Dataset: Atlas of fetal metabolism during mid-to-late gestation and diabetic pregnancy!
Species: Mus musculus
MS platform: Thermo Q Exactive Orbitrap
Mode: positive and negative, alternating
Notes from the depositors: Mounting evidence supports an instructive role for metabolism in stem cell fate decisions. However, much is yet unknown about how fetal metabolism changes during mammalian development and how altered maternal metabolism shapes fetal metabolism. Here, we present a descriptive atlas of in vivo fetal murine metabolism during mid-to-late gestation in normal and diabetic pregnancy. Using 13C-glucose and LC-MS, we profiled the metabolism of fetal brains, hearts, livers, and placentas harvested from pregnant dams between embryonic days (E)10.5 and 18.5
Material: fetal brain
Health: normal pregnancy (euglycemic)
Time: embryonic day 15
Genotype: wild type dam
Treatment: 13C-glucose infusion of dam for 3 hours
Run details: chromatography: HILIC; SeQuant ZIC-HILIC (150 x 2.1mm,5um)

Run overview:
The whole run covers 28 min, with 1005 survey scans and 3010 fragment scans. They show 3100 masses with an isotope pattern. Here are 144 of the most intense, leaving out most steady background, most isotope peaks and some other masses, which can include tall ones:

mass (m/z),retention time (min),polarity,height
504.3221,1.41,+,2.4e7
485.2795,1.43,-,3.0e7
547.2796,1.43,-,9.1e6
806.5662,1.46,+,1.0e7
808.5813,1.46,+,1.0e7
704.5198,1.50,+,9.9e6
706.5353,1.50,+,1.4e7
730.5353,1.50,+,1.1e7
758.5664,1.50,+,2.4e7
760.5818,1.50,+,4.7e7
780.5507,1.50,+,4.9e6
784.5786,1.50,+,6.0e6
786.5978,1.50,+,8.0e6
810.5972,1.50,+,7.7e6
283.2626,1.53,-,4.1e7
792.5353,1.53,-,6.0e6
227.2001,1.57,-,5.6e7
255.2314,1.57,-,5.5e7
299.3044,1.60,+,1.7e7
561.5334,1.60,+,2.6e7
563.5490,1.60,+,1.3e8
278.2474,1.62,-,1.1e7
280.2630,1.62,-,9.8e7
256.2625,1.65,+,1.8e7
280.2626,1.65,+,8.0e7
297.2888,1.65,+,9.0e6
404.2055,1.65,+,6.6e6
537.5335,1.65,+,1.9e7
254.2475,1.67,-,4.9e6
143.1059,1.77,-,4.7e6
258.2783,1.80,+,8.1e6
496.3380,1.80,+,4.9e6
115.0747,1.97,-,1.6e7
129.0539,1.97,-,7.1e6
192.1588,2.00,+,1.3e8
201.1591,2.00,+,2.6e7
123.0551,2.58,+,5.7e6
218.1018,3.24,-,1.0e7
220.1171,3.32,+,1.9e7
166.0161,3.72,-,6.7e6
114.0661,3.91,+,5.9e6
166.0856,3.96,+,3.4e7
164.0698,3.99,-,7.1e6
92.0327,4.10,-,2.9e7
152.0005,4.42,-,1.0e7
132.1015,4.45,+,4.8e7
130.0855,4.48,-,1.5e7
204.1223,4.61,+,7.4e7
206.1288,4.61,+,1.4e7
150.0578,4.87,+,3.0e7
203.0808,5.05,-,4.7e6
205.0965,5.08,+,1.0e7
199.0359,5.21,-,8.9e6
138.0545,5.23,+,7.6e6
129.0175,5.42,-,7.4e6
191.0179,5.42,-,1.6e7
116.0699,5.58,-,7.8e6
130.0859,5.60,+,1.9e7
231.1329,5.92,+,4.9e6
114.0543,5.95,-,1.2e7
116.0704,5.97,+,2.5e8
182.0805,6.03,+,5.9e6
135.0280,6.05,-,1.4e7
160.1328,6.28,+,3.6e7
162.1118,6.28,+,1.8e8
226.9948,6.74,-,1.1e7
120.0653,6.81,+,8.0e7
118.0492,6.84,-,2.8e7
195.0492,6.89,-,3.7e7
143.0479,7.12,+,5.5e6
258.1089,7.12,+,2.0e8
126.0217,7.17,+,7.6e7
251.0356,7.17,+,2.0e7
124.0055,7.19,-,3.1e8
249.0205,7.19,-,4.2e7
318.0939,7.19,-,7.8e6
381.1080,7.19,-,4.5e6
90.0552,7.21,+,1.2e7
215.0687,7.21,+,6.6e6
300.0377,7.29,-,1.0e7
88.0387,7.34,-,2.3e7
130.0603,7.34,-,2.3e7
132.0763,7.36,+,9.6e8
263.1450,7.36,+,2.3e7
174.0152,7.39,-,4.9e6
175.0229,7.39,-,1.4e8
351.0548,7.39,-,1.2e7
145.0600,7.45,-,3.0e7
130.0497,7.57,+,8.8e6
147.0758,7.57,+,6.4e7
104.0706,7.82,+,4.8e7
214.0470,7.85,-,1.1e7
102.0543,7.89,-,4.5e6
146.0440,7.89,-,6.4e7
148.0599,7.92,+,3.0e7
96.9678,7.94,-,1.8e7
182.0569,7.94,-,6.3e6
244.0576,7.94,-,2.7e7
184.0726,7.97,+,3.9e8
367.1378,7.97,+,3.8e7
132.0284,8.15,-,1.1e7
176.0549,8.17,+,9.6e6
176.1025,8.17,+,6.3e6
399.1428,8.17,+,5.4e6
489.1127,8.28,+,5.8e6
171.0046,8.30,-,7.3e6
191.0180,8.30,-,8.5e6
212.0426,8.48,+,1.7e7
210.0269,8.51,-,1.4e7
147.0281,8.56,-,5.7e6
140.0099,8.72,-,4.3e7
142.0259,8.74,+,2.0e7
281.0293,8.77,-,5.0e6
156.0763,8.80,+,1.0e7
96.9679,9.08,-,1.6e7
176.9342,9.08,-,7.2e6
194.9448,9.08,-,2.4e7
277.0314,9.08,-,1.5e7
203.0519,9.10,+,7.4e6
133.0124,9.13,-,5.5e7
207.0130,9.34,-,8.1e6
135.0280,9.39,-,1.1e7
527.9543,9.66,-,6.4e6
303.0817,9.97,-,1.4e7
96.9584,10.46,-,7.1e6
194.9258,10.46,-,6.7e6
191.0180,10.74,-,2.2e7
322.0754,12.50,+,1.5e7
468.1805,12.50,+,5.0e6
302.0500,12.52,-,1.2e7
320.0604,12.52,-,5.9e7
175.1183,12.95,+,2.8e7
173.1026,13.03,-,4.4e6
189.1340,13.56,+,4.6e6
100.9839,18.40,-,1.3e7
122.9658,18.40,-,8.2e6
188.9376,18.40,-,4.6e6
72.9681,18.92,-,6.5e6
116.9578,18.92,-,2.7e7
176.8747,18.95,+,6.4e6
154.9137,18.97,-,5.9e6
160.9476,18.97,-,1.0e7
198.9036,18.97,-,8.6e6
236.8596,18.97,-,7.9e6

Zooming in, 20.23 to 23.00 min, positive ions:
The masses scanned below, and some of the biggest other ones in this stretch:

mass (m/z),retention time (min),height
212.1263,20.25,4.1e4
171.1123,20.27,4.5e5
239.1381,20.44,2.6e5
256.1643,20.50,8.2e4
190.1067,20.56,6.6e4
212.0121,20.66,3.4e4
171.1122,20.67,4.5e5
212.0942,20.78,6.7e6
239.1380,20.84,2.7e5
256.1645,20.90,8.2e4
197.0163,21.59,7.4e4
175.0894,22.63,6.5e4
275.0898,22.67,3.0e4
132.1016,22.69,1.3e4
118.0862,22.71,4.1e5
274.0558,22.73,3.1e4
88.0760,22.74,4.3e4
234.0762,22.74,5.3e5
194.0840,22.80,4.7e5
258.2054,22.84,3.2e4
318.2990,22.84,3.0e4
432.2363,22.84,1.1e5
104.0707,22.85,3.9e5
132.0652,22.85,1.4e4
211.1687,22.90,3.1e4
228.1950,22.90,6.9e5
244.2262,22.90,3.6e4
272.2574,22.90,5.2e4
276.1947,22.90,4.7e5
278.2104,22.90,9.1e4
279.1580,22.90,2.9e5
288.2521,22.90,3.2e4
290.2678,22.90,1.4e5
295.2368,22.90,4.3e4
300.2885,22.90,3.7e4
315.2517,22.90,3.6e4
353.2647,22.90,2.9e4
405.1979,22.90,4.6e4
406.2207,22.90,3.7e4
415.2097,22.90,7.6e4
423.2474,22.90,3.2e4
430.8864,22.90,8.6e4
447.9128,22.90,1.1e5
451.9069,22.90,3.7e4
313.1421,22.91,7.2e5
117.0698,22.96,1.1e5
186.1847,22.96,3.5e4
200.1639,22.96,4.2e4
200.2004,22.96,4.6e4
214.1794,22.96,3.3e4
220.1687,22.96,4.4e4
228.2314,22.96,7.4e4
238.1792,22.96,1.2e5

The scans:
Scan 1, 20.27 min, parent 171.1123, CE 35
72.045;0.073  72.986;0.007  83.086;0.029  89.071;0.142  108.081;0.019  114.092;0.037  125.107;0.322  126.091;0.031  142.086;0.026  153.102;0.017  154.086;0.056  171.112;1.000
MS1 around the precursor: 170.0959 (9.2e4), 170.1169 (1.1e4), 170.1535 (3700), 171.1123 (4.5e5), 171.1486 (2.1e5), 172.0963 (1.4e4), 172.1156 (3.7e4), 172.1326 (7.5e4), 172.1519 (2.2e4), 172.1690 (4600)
Ion formula C8H15N2O2+; adduct and structure open.
Peak assignments:
72.045 C3H6NO+ (loss of C5H9NO)
83.086 C6H11+ (loss of C2H4N2O2)
89.071 C3H9N2O+ (loss of C5H6O)
108.081 C7H10N+ (loss of CH5NO2)
114.092 C6H12NO+ (loss of C2H3NO)
125.107 C7H13N2+ (loss of CH2O2)
126.091 C7H12NO+ (loss of CH3NO)
142.086 C7H12NO2+ (loss of CH3N)
153.102 C8H13N2O+ (loss of H2O)
154.086 C8H12NO2+ (loss of NH3)
171.112 C8H15N2O2+ precursor
Chance of each structure for C8H14N2O2 [M+H]+:
1,5-diazecane-2,6-dione, O=C1CCCCNC(=O)CCN1 10%
something else 90%

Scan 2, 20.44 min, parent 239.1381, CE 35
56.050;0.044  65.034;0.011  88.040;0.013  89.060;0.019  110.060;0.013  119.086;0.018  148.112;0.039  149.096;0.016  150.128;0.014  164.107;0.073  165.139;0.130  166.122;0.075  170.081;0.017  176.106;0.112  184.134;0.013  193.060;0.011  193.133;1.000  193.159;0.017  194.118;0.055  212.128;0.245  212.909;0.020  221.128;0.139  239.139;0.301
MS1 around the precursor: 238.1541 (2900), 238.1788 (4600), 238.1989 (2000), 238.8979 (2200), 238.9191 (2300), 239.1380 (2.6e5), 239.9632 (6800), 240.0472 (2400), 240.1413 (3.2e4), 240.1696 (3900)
Ion formula C12H19N2O3+; adduct and structure open. Likely class: Carboxylic acids and derivatives.
Peak assignments:
56.050 C3H6N+ (loss of C9H13NO3)
164.107 C10H14NO+ (loss of C2H5NO2)
165.139 C10H17N2+ (loss of C2H2O3)
166.122 C10H16NO+ (loss of C2H3NO2)
176.106 C11H14NO+ (loss of CH5NO2)
193.133 C11H17N2O+ (loss of CH2O2)
194.118 C11H16NO2+ (loss of CH3NO)
212.128 C11H18NO3+ (loss of HCN)
221.128 C12H17N2O2+ (loss of H2O)
239.139 C12H19N2O3+ precursor

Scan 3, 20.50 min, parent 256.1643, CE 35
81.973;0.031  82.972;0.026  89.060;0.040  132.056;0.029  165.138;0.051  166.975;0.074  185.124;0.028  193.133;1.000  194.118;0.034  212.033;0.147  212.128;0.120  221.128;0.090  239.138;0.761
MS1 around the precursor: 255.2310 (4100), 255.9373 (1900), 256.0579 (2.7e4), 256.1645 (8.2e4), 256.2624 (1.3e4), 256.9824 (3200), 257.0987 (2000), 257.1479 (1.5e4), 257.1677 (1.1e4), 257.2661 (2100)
C12H22N3O3+; most likely C12H18N2O3 as [M+NH4]+. No structure assigned.
Peak assignments:
165.138 C10H17N2+ (loss of C2H5NO3)
193.133 C11H17N2O+ (loss of CH5NO2)
212.128 C11H18NO3+ (loss of CH4N2)
221.128 C12H17N2O2+ (loss of H2O + NH3)
239.138 C12H19N2O3+ (loss of NH3)

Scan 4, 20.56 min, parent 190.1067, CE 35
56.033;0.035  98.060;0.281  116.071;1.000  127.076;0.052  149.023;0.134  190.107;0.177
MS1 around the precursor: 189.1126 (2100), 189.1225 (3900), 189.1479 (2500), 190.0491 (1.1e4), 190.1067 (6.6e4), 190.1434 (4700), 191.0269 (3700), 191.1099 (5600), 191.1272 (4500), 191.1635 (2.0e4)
Ion formula C8H16NO4+; adduct and structure open. Likely class: Carboxylic acids and derivatives.
Peak assignments:
98.060 C5H8NO+ (loss of C3H8O3)
116.071 C5H10NO2+ (loss of C3H6O2)
127.076 C7H11O2+ (loss of CH5NO2)
190.107 C8H16NO4+ precursor

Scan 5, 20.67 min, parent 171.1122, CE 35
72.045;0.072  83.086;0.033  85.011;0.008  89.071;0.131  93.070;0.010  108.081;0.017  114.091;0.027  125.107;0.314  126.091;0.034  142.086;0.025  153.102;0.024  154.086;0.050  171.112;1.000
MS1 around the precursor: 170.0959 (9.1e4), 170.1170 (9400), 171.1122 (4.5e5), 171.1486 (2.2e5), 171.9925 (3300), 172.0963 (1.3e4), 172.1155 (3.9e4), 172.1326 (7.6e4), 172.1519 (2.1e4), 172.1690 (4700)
Ion formula C8H15N2O2+; adduct and structure open.
Peak assignments:
72.045 C3H6NO+ (loss of C5H9NO)
83.086 C6H11+ (loss of C2H4N2O2)
89.071 C3H9N2O+ (loss of C5H6O)
108.081 C7H10N+ (loss of CH5NO2)
114.091 C6H12NO+ (loss of C2H3NO)
125.107 C7H13N2+ (loss of CH2O2)
126.091 C7H12NO+ (loss of CH3NO)
142.086 C7H12NO2+ (loss of CH3N)
153.102 C8H13N2O+ (loss of H2O)
154.086 C8H12NO2+ (loss of NH3)
171.112 C8H15N2O2+ precursor
Chance of each structure for C8H14N2O2 [M+H]+:
1,5-diazecane-2,6-dione, O=C1CCCCNC(=O)CCN1 10%
something else 90%

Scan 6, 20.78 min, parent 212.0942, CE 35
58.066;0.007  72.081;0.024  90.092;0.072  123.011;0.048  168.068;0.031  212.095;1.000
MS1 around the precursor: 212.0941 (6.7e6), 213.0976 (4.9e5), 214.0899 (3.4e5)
Ion formula C7H18NO4S+; adduct and structure open. Likely class: Organic sulfonic acids and derivatives.
Peak assignments:
58.066 C3H8N+ (loss of C4H10O4S)
72.081 C4H10N+ (loss of C3H8O4S)
90.092 C4H12NO+ (loss of C3H6O3S)
123.011 C3H7O3S+ (loss of C4H11NO)
168.068 C5H14NO3S+ (loss of C2H4O)
212.095 C7H18NO4S+ precursor

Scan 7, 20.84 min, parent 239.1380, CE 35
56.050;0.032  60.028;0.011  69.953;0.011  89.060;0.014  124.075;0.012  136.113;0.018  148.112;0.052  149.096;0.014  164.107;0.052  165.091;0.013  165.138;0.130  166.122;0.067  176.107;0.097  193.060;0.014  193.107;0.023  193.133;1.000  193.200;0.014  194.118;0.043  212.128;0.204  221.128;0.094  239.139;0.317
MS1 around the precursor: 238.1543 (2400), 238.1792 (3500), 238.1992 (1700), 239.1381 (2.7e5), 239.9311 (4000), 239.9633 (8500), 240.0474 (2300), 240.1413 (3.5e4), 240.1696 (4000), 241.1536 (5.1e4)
Ion formula C12H19N2O3+; adduct and structure open.
Peak assignments:
148.112 C10H14N+ (loss of C2H5NO3)
164.107 C10H14NO+ (loss of C2H5NO2)
165.138 C10H17N2+ (loss of C2H2O3)
166.122 C10H16NO+ (loss of C2H3NO2)
176.107 C11H14NO+ (loss of CH5NO2)
193.133 C11H17N2O+ (loss of CH2O2)
194.118 C11H16NO2+ (loss of CH3NO)
212.128 C11H18NO3+ (loss of HCN)
221.128 C12H17N2O2+ (loss of H2O)
239.139 C12H19N2O3+ precursor

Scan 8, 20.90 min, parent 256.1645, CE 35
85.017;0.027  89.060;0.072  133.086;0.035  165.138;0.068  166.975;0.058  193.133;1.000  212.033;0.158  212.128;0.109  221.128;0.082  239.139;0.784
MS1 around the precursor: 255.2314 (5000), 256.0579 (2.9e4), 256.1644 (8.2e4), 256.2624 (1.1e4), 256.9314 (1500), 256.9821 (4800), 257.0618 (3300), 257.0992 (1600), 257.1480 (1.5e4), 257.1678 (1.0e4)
C12H22N3O3+; most likely C12H18N2O3 as [M+NH4]+. No structure assigned.
Peak assignments:
165.138 C10H17N2+ (loss of C2H5NO3)
193.133 C11H17N2O+ (loss of CH5NO2)
212.128 C11H18NO3+ (loss of CH4N2)
221.128 C12H17N2O2+ (loss of H2O + NH3)
239.139 C12H19N2O3+ (loss of NH3)

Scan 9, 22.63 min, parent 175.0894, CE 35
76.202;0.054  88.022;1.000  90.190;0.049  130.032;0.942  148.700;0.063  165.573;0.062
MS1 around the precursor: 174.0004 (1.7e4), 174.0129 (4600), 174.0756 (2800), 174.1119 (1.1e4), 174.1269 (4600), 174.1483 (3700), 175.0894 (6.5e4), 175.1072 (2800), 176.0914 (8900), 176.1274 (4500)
[M+H]+ of C7H14N2OS; best candidate, uncertain: N,N-dimethylmorpholine-4-carbothioamide, CN(C)C(=S)N1CCOCC1.
Peak assignments:
88.022 C3H6NS+ (loss of C4H9NO)
130.032 C5H8NOS+ (loss of C2H7N)
Chance of each structure for C7H14N2OS [M+H]+:
N,N-dimethylmorpholine-4-carbothioamide, CN(C)C(=S)N1CCOCC1 59%
something else 41%

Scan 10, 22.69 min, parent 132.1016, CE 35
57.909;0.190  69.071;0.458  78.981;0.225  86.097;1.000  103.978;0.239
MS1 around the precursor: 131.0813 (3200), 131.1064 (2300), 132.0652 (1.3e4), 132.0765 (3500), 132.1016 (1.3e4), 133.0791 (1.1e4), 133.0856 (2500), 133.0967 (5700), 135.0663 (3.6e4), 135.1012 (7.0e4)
C6H14NO2+; most likely C6H13NO2 as [M+H]+. No structure assigned. Likely class: Carboxylic acids and derivatives. The spectrum may be mixed.
Peak assignments:
69.071 C5H9+ (loss of CH5NO2)
86.097 C5H12N+ (loss of CH2O2)
Chance of each structure for C6H13NO2 [M+H]+:
Leucine, CC(C)CC(N)C(=O)O 32%
Norleucine, CCCCC(N)C(=O)O 10%
Isoleucine, CCC(C)C(N)C(=O)O 4%
something else 54%

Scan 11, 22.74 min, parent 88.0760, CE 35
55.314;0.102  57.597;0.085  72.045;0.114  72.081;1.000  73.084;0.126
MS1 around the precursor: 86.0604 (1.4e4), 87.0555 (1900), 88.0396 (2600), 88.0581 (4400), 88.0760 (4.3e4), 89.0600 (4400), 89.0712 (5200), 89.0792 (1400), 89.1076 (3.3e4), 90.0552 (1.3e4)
C4H10NO+; most likely C4H9NO as [M+H]+. No structure assigned.

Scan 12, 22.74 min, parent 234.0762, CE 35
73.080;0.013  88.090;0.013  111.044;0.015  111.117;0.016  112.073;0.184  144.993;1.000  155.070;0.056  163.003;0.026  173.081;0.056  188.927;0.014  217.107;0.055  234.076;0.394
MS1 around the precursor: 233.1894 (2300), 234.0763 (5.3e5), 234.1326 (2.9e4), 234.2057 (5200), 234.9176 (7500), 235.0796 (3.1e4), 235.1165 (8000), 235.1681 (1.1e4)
[M+Na]+ of C7H17NO4S; best candidate, uncertain: C[N+](C)(CCO)CCCS(=O)(=O)[O-]. Likely class: Organic sulfonic acids and derivatives.
Peak assignments:
112.073 C4H11NNaO+ (loss of C3H6O3S)
144.993 C3H6NaO3S+ (loss of C4H11NO)
234.076 C7H17NNaO4S+ precursor
Chance of each structure for C7H17NO4S [M+Na]+:
C[N+](C)(CCO)CCCS(=O)(=O)[O-] 59%
something else 41%

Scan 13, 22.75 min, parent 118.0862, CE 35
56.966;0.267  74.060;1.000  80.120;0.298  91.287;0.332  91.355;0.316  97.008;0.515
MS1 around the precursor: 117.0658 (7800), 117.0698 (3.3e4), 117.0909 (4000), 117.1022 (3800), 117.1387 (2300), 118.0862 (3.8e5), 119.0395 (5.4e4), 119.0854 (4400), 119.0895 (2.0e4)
Ion formula C5H12NO2+; adduct and structure open. Much of the strong signal is not assigned to this ion.

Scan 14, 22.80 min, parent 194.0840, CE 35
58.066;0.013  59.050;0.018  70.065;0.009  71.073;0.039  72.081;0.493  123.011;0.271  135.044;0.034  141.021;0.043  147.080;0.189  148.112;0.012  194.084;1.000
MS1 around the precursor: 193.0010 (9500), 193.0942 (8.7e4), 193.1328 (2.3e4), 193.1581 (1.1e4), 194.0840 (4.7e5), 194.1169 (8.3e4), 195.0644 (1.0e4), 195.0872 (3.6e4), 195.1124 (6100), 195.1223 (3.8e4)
Ion formula probably C7H16NO3S+.
Peak assignments:
72.081 C4H10N+ (loss of C3H6O3S)
123.011 C3H7O3S+ (loss of C4H9N)
194.084 C7H16NO3S+ precursor

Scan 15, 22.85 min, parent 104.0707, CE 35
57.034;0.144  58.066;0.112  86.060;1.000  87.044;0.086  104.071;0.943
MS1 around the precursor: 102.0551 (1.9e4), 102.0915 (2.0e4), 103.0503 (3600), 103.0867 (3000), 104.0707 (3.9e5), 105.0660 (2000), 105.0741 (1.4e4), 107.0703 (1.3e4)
[M+H]+ of C4H9NO2; best candidate, uncertain: 3-aminoisobutanoic acid, CC(CN)C(=O)O.
Peak assignments:
57.034 C3H5O+ (loss of CH5NO)
58.066 C3H8N+ (loss of CH2O2)
86.060 C4H8NO+ (loss of H2O)
87.044 C4H7O2+ (loss of NH3)
104.071 C4H10NO2+ precursor
Chance of each structure for C4H9NO2 [M+H]+:
3-aminoisobutanoic acid, CC(CN)C(=O)O 62%
something else 38%

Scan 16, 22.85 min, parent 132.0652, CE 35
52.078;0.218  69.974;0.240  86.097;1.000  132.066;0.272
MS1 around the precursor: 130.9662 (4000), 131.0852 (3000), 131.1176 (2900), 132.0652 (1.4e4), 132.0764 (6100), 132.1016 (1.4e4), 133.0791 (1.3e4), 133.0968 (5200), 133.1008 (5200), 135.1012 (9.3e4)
Ion formula probably C5H10NO3+. Much of the strong signal is not assigned to this ion. The spectrum may be mixed.

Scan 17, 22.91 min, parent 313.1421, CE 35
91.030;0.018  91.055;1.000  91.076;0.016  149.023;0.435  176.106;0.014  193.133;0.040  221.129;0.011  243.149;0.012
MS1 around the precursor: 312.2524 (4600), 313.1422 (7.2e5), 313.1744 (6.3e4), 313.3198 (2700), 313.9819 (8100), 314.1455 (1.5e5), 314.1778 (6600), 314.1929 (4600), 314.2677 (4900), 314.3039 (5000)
[M+H]+ of C19H20O4; probably Benzyl butyl phthalate, CCCCOC(=O)c1ccccc1C(=O)OCc1ccccc1 or a near isomer. Likely class: Benzene and substituted derivatives.
Peak assignments:
91.055 C7H7+
149.023 C8H5O3+ (loss of C11H16O)

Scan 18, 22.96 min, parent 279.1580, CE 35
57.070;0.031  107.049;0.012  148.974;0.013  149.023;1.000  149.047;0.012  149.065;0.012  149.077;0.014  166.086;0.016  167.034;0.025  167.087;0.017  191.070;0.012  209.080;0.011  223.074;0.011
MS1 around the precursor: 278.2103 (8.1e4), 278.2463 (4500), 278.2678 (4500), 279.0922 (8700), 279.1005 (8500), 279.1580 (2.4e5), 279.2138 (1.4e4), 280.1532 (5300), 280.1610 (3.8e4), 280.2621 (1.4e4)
[M+H]+ of C16H22O4; best candidate, uncertain: MEHP, CCCCC(CC)COC(=O)c1ccccc1C(=O)O.
Peak assignments:
149.023 C8H5O3+ (loss of C8H18O)
Chance of each structure for C16H22O4 [M+H]+:
MEHP, CCCCC(CC)COC(=O)c1ccccc1C(=O)O 65%
Octyl hydrogen phthalate, CCCCCCCCOC(=O)c1ccccc1C(=O)O 4%
something else 31%

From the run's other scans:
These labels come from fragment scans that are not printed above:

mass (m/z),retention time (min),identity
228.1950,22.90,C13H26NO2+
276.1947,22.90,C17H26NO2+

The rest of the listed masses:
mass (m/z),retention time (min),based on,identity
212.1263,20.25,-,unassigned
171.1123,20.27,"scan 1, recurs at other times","C8H15N2O2+ (perhaps background, or a peak's tail)"
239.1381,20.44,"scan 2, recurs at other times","C12H19N2O3+ (perhaps background, or a peak's tail)"
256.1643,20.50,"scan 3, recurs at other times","probably C12H18N2O3 [M+NH4]+ (perhaps background, or a peak's tail)"
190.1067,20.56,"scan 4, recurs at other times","C8H16NO4+ (perhaps background, or a peak's tail)"
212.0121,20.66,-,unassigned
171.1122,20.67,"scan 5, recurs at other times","C8H15N2O2+ (perhaps background, or a peak's tail)"
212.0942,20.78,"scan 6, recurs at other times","C7H18NO4S+ (perhaps background, or a peak's tail)"
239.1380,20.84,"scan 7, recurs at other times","C12H19N2O3+ (perhaps background, or a peak's tail)"
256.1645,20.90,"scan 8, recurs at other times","probably C12H18N2O3 [M+NH4]+ (perhaps background, or a peak's tail)"
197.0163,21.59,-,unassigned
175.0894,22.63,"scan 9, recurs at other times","tentatively N,N-dimethylmorpholine-4-carbothioamide, C7H14N2OS [M+H]+ (perhaps background, or a peak's tail)"
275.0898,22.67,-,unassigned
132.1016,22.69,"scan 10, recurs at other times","probably C6H13NO2 [M+H]+ (the spectrum may be mixed) (perhaps background, or a peak's tail)"
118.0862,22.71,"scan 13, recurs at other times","probably C5H12NO2+ (the spectrum may be mixed) (perhaps background, or a peak's tail)"
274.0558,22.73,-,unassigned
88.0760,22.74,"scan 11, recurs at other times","probably C4H9NO [M+H]+ (perhaps background, or a peak's tail)"
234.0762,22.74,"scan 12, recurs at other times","tentatively C[N+](C)(CCO)CCCS(=O)(=O)[O-], C7H17NO4S [M+Na]+, usually a lab contaminant (perhaps background, or a peak's tail)"
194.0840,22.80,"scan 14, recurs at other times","tentatively C7H16NO3S+ (perhaps background, or a peak's tail)"
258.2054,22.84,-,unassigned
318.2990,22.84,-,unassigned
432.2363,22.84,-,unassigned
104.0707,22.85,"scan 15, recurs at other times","tentatively 3-aminoisobutanoic acid, C4H9NO2 [M+H]+ (perhaps background, or a peak's tail)"
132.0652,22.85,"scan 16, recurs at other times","tentatively C5H10NO3+ (the spectrum may be mixed) (perhaps background, or a peak's tail)"
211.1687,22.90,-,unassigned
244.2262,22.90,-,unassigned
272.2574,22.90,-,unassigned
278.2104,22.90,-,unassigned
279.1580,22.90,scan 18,"tentatively MEHP, C16H22O4 [M+H]+, usually a lab contaminant"
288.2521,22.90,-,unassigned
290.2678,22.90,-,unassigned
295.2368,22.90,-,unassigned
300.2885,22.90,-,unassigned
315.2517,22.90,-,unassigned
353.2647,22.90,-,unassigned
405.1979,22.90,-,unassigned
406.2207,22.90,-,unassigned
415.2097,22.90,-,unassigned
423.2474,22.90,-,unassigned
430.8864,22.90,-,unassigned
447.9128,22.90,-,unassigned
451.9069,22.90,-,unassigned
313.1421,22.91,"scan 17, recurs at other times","likely Benzyl butyl phthalate or an isomer, C19H20O4 [M+H]+, usually a lab contaminant (perhaps background, or a peak's tail)"
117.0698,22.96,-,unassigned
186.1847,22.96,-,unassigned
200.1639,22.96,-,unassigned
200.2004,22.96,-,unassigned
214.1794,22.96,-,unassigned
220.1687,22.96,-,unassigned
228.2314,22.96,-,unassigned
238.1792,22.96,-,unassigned